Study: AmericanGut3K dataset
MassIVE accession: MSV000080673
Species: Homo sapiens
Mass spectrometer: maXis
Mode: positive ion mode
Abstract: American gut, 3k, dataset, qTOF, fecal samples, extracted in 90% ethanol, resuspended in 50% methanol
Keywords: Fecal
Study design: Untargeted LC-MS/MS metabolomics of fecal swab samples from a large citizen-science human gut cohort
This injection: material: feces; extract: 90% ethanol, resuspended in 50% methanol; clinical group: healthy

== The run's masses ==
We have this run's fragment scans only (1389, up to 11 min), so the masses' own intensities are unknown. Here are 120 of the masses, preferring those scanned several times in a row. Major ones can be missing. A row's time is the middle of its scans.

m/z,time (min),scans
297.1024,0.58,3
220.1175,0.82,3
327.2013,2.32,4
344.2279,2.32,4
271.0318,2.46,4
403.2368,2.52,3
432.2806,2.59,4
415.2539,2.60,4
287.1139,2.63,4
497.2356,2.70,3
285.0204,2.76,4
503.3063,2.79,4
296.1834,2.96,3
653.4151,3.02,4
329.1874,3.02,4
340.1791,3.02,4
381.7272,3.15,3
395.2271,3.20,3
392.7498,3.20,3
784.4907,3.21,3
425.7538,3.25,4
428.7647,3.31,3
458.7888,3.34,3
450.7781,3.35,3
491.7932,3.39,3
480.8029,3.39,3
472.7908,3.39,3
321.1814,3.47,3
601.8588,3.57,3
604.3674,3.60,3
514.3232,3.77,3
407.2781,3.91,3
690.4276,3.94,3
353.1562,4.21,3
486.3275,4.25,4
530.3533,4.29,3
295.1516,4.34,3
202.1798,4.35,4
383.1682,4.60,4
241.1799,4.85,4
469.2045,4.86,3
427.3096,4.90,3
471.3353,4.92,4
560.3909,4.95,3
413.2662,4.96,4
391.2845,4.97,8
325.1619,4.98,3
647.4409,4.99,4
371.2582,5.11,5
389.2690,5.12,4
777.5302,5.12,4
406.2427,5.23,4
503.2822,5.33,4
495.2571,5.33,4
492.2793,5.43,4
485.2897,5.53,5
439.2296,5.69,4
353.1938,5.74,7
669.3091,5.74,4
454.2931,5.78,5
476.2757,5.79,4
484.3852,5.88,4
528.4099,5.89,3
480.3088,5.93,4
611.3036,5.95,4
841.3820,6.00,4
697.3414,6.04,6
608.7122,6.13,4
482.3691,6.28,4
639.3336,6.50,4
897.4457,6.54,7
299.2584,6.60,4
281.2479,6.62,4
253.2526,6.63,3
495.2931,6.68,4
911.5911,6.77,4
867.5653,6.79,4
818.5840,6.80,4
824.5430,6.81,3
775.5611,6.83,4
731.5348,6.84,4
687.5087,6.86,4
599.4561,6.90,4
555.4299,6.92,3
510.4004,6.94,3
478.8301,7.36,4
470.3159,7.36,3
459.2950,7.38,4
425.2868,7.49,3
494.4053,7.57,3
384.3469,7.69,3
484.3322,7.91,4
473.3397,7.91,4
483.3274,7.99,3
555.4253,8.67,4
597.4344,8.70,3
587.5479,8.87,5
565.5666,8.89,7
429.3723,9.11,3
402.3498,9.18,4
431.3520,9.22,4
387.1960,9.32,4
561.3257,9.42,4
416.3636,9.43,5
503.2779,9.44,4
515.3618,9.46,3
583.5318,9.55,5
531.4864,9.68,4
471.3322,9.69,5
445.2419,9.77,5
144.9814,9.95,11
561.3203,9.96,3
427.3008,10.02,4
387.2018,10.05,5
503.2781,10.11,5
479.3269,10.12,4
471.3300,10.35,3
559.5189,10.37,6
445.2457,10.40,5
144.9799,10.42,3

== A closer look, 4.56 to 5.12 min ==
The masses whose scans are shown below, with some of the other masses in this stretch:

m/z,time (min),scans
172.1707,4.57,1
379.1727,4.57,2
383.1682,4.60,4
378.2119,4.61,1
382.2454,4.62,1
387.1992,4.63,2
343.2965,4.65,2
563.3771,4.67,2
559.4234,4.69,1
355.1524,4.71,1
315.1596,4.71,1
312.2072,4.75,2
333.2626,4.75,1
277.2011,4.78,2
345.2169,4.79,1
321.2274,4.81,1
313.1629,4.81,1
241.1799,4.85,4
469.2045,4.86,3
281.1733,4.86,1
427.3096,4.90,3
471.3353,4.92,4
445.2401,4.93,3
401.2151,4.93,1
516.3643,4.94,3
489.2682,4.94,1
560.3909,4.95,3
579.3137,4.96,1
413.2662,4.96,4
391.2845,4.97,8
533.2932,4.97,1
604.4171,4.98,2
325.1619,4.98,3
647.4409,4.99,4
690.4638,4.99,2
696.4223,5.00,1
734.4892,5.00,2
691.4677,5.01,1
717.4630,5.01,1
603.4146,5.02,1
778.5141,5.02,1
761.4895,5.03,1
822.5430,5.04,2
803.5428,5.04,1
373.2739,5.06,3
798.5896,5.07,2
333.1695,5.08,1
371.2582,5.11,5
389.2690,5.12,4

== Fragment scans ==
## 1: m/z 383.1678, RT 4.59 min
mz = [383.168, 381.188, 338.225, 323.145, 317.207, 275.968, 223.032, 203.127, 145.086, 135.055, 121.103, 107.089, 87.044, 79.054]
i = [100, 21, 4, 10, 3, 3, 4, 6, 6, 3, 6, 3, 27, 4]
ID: Tentative composition C17H28NaO8+.

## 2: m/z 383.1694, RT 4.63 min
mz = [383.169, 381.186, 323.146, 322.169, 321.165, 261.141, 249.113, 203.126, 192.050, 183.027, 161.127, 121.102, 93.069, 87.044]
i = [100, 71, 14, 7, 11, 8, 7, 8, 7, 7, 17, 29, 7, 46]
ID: Tentative composition C17H28NaO8+. A better scan would help confirm this. Confidence 0.80.
Assigned peaks:
383.169 C17H28NaO8+ (precursor)
323.146 C15H24NaO6+ (C2H4O2 lost)
321.165 C16H26NaO5+ (CH2O3 lost)
203.126 C10H19O4+ (C7H9NaO4 lost)
183.027 C6H8NaO5+
121.102 C9H13+
87.044 C4H7O2+

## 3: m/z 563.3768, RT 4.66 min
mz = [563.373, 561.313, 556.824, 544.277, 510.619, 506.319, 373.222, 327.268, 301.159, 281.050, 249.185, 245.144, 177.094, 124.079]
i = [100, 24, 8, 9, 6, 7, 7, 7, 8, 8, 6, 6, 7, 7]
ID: Ion formula C27H56NaO10+; adduct and structure open. Another ion of the same compound would help confirm this.

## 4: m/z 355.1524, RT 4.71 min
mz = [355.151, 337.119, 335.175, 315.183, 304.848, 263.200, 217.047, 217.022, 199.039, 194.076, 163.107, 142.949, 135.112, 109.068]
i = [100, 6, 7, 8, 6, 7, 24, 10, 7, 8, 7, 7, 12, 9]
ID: Low-mass fragments fit 163.107 C6H15N2O3+, 135.112 C5H15N2O2+.

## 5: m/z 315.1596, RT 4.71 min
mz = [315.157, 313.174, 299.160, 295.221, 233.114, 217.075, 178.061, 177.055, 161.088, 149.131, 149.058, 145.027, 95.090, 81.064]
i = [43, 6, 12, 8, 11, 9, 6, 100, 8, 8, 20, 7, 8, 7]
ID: Ion C19H23O4+, likely [M+H]+ of C19H22O4; structure open. Confidence 0.83.
Assigned peaks:
315.157 C19H23O4+ (precursor)
177.055 C10H9O3+ (C9H14O lost)
Candidates for C19H22O4 [M+H]+, with the chance of each:
34% COc1cc(C=CC(=O)OC2=CCC3CC2C3(C)C)ccc1O
66% other

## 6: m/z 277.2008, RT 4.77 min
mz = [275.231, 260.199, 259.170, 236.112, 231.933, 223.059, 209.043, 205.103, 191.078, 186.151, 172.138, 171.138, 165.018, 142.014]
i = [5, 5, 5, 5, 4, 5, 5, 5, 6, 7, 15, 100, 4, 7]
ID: Tentative composition C14H29O5+. Confidence 0.61.
Assigned peaks:
171.138 C10H19O2+ (C4H10O3 lost)
Candidates for C14H28O5 [M+H]+, with the chance of each:
13% 2-[2-(2-hydroxyethoxy)ethoxy]ethyl octanoate, CCCCCCCC(=O)OCCOCCOCCO
87% other

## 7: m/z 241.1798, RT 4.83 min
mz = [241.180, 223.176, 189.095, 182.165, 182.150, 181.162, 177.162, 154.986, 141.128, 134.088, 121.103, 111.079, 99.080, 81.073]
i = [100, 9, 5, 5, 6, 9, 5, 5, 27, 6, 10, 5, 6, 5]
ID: Tentative composition C14H25O3+.

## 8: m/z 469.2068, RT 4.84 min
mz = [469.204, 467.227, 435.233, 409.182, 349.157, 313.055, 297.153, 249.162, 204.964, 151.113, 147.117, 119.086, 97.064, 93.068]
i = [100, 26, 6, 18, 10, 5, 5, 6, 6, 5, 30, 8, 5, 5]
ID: Tentative composition C21H34NaO10+. A better scan would help confirm this.

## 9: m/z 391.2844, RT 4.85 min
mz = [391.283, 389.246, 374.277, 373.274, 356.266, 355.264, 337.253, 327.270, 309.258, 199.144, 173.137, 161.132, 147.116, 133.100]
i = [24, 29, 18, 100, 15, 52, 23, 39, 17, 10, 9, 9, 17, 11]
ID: Tentatively 12-Ketolithocholic acid, CC(CCC(=O)O)C1CCC2C3CCC4CC(O)CCC4(C)C3CC(=O)C12C (C24H38O4, [M+H]+). Confidence 0.57. Likely class: Steroids and steroid derivatives.
Assigned peaks:
391.283 C24H39O4+ (precursor)
373.274 C24H37O3+ (H2O lost)
355.264 C24H35O2+ (2 H2O lost)
337.253 C24H33O+ (3 H2O lost)
327.270 C23H35O+ (CH2O2 + H2O lost)
309.258 C23H33+
161.132 C12H17+
147.116 C11H15+
133.100 C10H13+
Candidates for C24H38O4 [M+H]+, with the chance of each:
57% 12-Ketolithocholic acid, CC(CCC(=O)O)C1CCC2C3CCC4CC(O)CCC4(C)C3CC(=O)C12C
7% CC(CCC(=O)O)C1CCC2C3CCC4CCCCC4(C)C3C(=O)C(O)C12C
4% 3beta-Hydroxy-11-oxo-5beta-cholan-24-oic Acid, CC(CCC(=O)O)C1CCC2C3CCC4CC(O)CCC4(C)C3C(=O)CC12C
4% 3a,7k-chenodeoxy-cholic-acid, CC(CCC(=O)O)C1CCC2C3C(=O)CC4CC(O)CCC4(C)C3CCC12C
4% 7beta-Hydroxy-12-oxo-5beta-cholan-24-oic Acid, CC(CCC(=O)O)C1CCC2C3C(O)CC4CCCCC4(C)C3CC(=O)C12C
24% other

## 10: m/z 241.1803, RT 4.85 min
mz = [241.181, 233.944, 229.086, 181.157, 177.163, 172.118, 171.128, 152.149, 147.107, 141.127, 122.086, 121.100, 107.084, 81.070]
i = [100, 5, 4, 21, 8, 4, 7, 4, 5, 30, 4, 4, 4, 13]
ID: Tentative composition C14H25O3+.

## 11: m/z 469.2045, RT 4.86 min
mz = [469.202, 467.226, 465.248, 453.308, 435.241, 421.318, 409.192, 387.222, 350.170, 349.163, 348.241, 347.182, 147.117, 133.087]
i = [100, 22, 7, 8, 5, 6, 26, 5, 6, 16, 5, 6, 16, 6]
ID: Tentative composition C21H34NaO10+. A better scan would help confirm this.

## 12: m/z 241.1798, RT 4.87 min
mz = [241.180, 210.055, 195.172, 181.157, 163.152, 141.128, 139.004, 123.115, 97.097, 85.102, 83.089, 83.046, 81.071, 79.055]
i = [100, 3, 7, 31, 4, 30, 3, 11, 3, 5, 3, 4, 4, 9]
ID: Ion formula C14H25O3+; adduct and structure open. A better scan would help confirm this.

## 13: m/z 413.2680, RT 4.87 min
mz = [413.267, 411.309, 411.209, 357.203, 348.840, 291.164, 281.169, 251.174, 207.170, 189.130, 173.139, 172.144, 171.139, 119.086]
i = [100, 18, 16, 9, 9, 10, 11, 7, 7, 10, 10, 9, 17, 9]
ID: Comes out with scan 9, and together they fit one molecule, C24H38O4, as [M+H]+ there and [M+Na]+ here. The ion is then C24H38NaO4+.

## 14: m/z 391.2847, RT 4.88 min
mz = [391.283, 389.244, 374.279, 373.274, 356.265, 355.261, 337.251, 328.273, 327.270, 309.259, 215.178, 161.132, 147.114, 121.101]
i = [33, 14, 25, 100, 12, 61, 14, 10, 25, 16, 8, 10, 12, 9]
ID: Tentatively 12-Ketolithocholic acid, CC(CCC(=O)O)C1CCC2C3CCC4CC(O)CCC4(C)C3CC(=O)C12C (C24H38O4, [M+H]+). Confidence 0.57. Likely class: Steroids and steroid derivatives.
Assigned peaks:
391.283 C24H39O4+ (precursor)
373.274 C24H37O3+ (H2O lost)
355.261 C24H35O2+ (2 H2O lost)
337.251 C24H33O+ (3 H2O lost)
309.259 C23H33+
215.178 C16H23+ (C8H16O4 lost)
161.132 C12H17+
121.101 C9H13+
Candidates for C24H38O4 [M+H]+, with the chance of each:
57% 12-Ketolithocholic acid, CC(CCC(=O)O)C1CCC2C3CCC4CC(O)CCC4(C)C3CC(=O)C12C
7% CC(CCC(=O)O)C1CCC2C3CCC4CCCCC4(C)C3C(=O)C(O)C12C
4% 3beta-Hydroxy-11-oxo-5beta-cholan-24-oic Acid, CC(CCC(=O)O)C1CCC2C3CCC4CC(O)CCC4(C)C3C(=O)CC12C
4% 3a,7k-chenodeoxy-cholic-acid, CC(CCC(=O)O)C1CCC2C3C(=O)CC4CC(O)CCC4(C)C3CCC12C
4% 7beta-Hydroxy-12-oxo-5beta-cholan-24-oic Acid, CC(CCC(=O)O)C1CCC2C3C(O)CC4CCCCC4(C)C3CC(=O)C12C
24% other

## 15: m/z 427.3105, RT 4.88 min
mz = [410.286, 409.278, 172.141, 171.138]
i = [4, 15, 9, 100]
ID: Tentative formulas, best first: C22H43N4O2S+, score 0.27.

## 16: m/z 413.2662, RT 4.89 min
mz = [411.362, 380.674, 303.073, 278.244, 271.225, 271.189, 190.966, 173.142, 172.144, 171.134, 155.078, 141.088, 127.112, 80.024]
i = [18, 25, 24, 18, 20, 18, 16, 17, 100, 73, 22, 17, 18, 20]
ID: Elutes with scan 9, and the two masses fit one molecule, C24H38O4, as [M+H]+ there and [M+Na]+ here. Going by this scan only: Low-mass fragments fit 127.112 C8H15O+, 80.024 C3H2N3+.

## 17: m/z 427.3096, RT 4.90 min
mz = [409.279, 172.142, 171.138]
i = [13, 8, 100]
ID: Tentative formulas, best first: C22H43N4O2S+, score 0.30.

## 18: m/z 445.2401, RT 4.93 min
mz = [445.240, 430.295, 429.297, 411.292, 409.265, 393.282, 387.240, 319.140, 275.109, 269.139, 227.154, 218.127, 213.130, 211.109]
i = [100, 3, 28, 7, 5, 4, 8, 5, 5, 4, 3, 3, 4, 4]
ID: Ion formula C20H38NaO9+; adduct and structure open. A better scan would help confirm this.

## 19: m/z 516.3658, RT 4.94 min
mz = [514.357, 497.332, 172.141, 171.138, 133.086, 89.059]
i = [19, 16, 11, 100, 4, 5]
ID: Tentative formulas, best first: C31H50NO5+, score 0.13.

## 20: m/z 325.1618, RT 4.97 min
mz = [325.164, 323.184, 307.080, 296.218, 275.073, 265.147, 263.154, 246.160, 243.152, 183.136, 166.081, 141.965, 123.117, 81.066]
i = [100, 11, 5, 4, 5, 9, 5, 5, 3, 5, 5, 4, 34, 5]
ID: Tentative composition C15H26NaO6+. A better scan would help confirm this.

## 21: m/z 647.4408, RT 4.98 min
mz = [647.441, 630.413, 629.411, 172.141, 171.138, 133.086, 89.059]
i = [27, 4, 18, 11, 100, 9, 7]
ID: Low-mass fragments fit 133.086 C6H13O3+, 89.059 C4H9O2+.

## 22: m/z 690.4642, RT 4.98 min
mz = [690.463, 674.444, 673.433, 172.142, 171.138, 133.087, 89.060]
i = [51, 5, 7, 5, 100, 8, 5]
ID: [M+NH4]+ of C32H64O14, probably CCCCCCCC(=O)OCCOCCOCCOCCOCCOCCOCCOCCOCCOCCOCCOCCO. Confidence 0.78. Likely class: Fatty Acyls.
Assigned peaks:
690.463 C32H68NO14+ (precursor)
673.433 C32H65O14+ (NH3 lost)
171.138 C10H19O2+ (*CCOC(=O)CCCCCCC)
133.087 C6H13O3+ (*CCOCCOCCO)
89.060 C4H9O2+ (*CCOCCO)
Candidates for C32H64O14 [M+NH4]+, with the chance of each:
78% CCCCCCCC(=O)OCCOCCOCCOCCOCCOCCOCCOCCOCCOCCOCCOCCO
22% other

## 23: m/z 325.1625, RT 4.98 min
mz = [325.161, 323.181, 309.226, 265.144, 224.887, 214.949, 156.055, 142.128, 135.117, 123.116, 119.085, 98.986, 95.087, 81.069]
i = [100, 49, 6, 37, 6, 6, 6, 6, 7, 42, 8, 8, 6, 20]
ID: Tentative composition C15H26NaO6+. A better scan would help confirm this. Confidence 0.80.
Assigned peaks:
325.161 C15H26NaO6+ (precursor)
265.144 C15H21O4+
135.117 C10H15+ (C5H11NaO6 lost)
123.116 C9H15+
119.085 C9H11+
81.069 C6H9+

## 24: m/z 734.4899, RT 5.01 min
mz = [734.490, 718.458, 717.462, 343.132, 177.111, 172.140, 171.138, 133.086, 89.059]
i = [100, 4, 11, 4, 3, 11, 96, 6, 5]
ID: [M+NH4]+ of C34H68O15, probably CCCCCCCC(=O)OCCOCCOCCOCCOCCOCCOCCOCCOCCOCCOCCOCCOCCO. Confidence 0.74. Likely class: Fatty Acyls.
Assigned peaks:
734.490 C34H72NO15+ (precursor)
717.462 C34H69O15+ (NH3 lost)
171.138 C10H19O2+ (*CCOC(=O)CCCCCCC)
133.086 C6H13O3+ (*CCOCCOCCO)
89.059 C4H9O2+ (*CCOCCO)
Candidates for C34H68O15 [M+NH4]+, with the chance of each:
74% CCCCCCCC(=O)OCCOCCOCCOCCOCCOCCOCCOCCOCCOCCOCCOCCOCCO
4% CCCCC(CC)C(=O)OCCOCCOCCOCCOCCOCCOCCOCCOCCOCCOCCOCCOCCO
22% other

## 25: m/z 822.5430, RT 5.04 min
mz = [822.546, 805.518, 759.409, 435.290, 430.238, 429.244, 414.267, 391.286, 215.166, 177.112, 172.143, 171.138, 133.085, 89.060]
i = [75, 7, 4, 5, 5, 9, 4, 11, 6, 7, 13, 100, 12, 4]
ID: Tentatively CCCCCCCC(=O)OCCOCCOCCOCCOCCOCCOCCOCCOCCOCCOCCOCCOCCOCCOCCO (C38H76O17, [M+NH4]+). Confidence 0.69. Likely class: Fatty Acyls.
Assigned peaks:
822.546 C38H80NO17+ (precursor)
805.518 C38H77O17+ (NH3 lost)
435.290 C29H39O3+
430.238 C28H32NO3+
391.286 C27H37NO+•
177.112 C8H17O4+
171.138 C10H19O2+
133.085 C6H13O3+
89.060 C4H9O2+
Candidates for C38H76O17 [M+NH4]+, with the chance of each:
69% CCCCCCCC(=O)OCCOCCOCCOCCOCCOCCOCCOCCOCCOCCOCCOCCOCCOCCOCCO
4% CCCCC(CC)C(=O)OCCOCCOCCOCCOCCOCCOCCOCCOCCOCCOCCOCCOCCOCCOCCO
27% other

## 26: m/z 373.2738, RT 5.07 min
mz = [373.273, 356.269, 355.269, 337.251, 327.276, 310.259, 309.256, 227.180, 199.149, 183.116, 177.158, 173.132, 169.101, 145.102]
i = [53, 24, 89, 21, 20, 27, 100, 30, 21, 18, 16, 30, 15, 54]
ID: Ion formula C24H37O3+; adduct and structure open.

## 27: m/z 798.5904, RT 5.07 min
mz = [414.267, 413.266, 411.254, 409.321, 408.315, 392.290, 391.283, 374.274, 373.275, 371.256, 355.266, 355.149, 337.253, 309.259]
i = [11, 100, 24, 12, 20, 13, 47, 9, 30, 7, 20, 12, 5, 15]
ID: Tentative composition C48H80NO8+. Another ion of the same compound would help confirm this. Confidence 0.83.
Assigned peaks:
413.266 C26H37O4+
411.254 C26H35O4+
392.290 C24H40O4+•
391.283 C24H39O4+
371.256 C24H35O3+
355.149 C28H19+
337.253 C24H33O+
309.259 C23H33+

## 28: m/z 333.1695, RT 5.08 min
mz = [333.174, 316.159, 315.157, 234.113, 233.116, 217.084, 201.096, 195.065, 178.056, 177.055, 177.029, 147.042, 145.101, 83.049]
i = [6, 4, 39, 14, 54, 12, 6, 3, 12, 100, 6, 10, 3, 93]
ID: Ion C19H25O5+, likely [M+H]+ of C19H24O5; structure open. Confidence 0.80.
Assigned peaks:
315.157 C19H23O4+ (H2O lost)
233.116 C14H17O3+ (C5H8O2 lost)
217.084 C13H13O3+ (C6H12O2 lost)
177.055 C10H9O3+ (C9H16O2 lost)
83.049 C5H7O+

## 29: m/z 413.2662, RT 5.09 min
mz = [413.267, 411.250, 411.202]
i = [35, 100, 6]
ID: This mass peaks at the same time as that of scan 9, and the two masses fit one molecule, C24H38O4, as [M+H]+ there and [M+Na]+ here. So this ion is probably C24H38NaO4+.

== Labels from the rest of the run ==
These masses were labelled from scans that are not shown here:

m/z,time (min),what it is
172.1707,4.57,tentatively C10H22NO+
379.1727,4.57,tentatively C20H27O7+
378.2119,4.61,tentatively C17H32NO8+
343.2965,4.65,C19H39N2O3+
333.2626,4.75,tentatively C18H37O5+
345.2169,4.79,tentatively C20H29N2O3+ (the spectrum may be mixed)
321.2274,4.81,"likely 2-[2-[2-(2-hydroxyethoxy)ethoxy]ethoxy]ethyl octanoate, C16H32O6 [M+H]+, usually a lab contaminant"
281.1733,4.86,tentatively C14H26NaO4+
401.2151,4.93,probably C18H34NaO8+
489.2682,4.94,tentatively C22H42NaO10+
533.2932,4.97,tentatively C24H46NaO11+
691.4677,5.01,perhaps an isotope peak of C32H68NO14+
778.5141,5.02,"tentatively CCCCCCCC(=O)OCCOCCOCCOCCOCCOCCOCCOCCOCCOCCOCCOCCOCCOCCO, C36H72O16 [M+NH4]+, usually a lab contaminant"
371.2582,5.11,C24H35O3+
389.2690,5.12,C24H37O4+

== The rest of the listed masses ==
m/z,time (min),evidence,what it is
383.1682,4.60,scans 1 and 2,tentatively C17H28NaO8+
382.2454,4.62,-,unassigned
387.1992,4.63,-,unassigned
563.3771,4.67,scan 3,probably C27H56NaO10+
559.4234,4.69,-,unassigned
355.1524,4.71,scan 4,unassigned
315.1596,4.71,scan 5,probably C19H22O4 [M+H]+
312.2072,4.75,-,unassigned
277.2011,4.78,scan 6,tentatively C14H29O5+
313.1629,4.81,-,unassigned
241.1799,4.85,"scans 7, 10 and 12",tentatively C14H25O3+
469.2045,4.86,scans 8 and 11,tentatively C21H34NaO10+
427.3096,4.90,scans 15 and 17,unassigned
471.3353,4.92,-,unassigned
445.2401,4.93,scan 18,probably C20H38NaO9+
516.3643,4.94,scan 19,unassigned
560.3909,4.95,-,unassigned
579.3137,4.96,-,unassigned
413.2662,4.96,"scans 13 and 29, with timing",probably [M+Na]+ of the molecule that gives 391.2845 (tentatively 12-Ketolithocholic acid)
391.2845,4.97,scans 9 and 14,"tentatively 12-Ketolithocholic acid, C24H38O4 [M+H]+"
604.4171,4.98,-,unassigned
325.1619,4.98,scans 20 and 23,tentatively C15H26NaO6+
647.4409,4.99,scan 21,unassigned
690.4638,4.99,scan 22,"likely CCCCCCCC(=O)OCCOCCOCCOCCOCCOCCOCCOCCOCCOCCOCCOCCO, C32H64O14 [M+NH4]+, usually a lab contaminant"
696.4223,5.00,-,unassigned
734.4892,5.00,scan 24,"likely CCCCCCCC(=O)OCCOCCOCCOCCOCCOCCOCCOCCOCCOCCOCCOCCOCCO, C34H68O15 [M+NH4]+, usually a lab contaminant"
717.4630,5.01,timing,"probably [M+H]+ of the molecule that gives 734.4892 (C34H68O15), usually a lab contaminant"
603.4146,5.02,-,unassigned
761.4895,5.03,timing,"probably [M+H]+ of the molecule that gives 778.5141 (C36H72O16), usually a lab contaminant"
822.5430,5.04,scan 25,"tentatively CCCCCCCC(=O)OCCOCCOCCOCCOCCOCCOCCOCCOCCOCCOCCOCCOCCOCCOCCO, C38H76O17 [M+NH4]+, usually a lab contaminant"
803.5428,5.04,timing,probably [2M+Na]+ of the molecule that gives 391.2845 (tentatively 12-Ketolithocholic acid)
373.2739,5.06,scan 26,probably C24H37O3+
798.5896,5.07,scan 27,tentatively C48H80NO8+
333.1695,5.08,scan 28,probably C19H24O5 [M+H]+

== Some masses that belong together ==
- At 4.97 min, 3 masses probably come from one molecule, tentatively 12-Ketolithocholic acid (C24H38O4): 391.2845 [M+H]+, 413.2662 [M+Na]+ and 803.5428 [2M+Na]+.
- At 5.00 min, 2 masses probably come from one molecule, likely CCCCCCCC(=O)OCCOCCOCCOCCOCCOCCOCCOCCOCCOCCOCCOCCOCCO (C34H68O15), usually a lab contaminant: 734.4892 [M+NH4]+ and 717.4630 [M+H]+.
- At 5.02 min, 2 masses probably come from one molecule, tentatively CCCCCCCC(=O)OCCOCCOCCOCCOCCOCCOCCOCCOCCOCCOCCOCCOCCOCCO (C36H72O16), usually a lab contaminant: 778.5141 [M+NH4]+ and 761.4895 [M+H]+.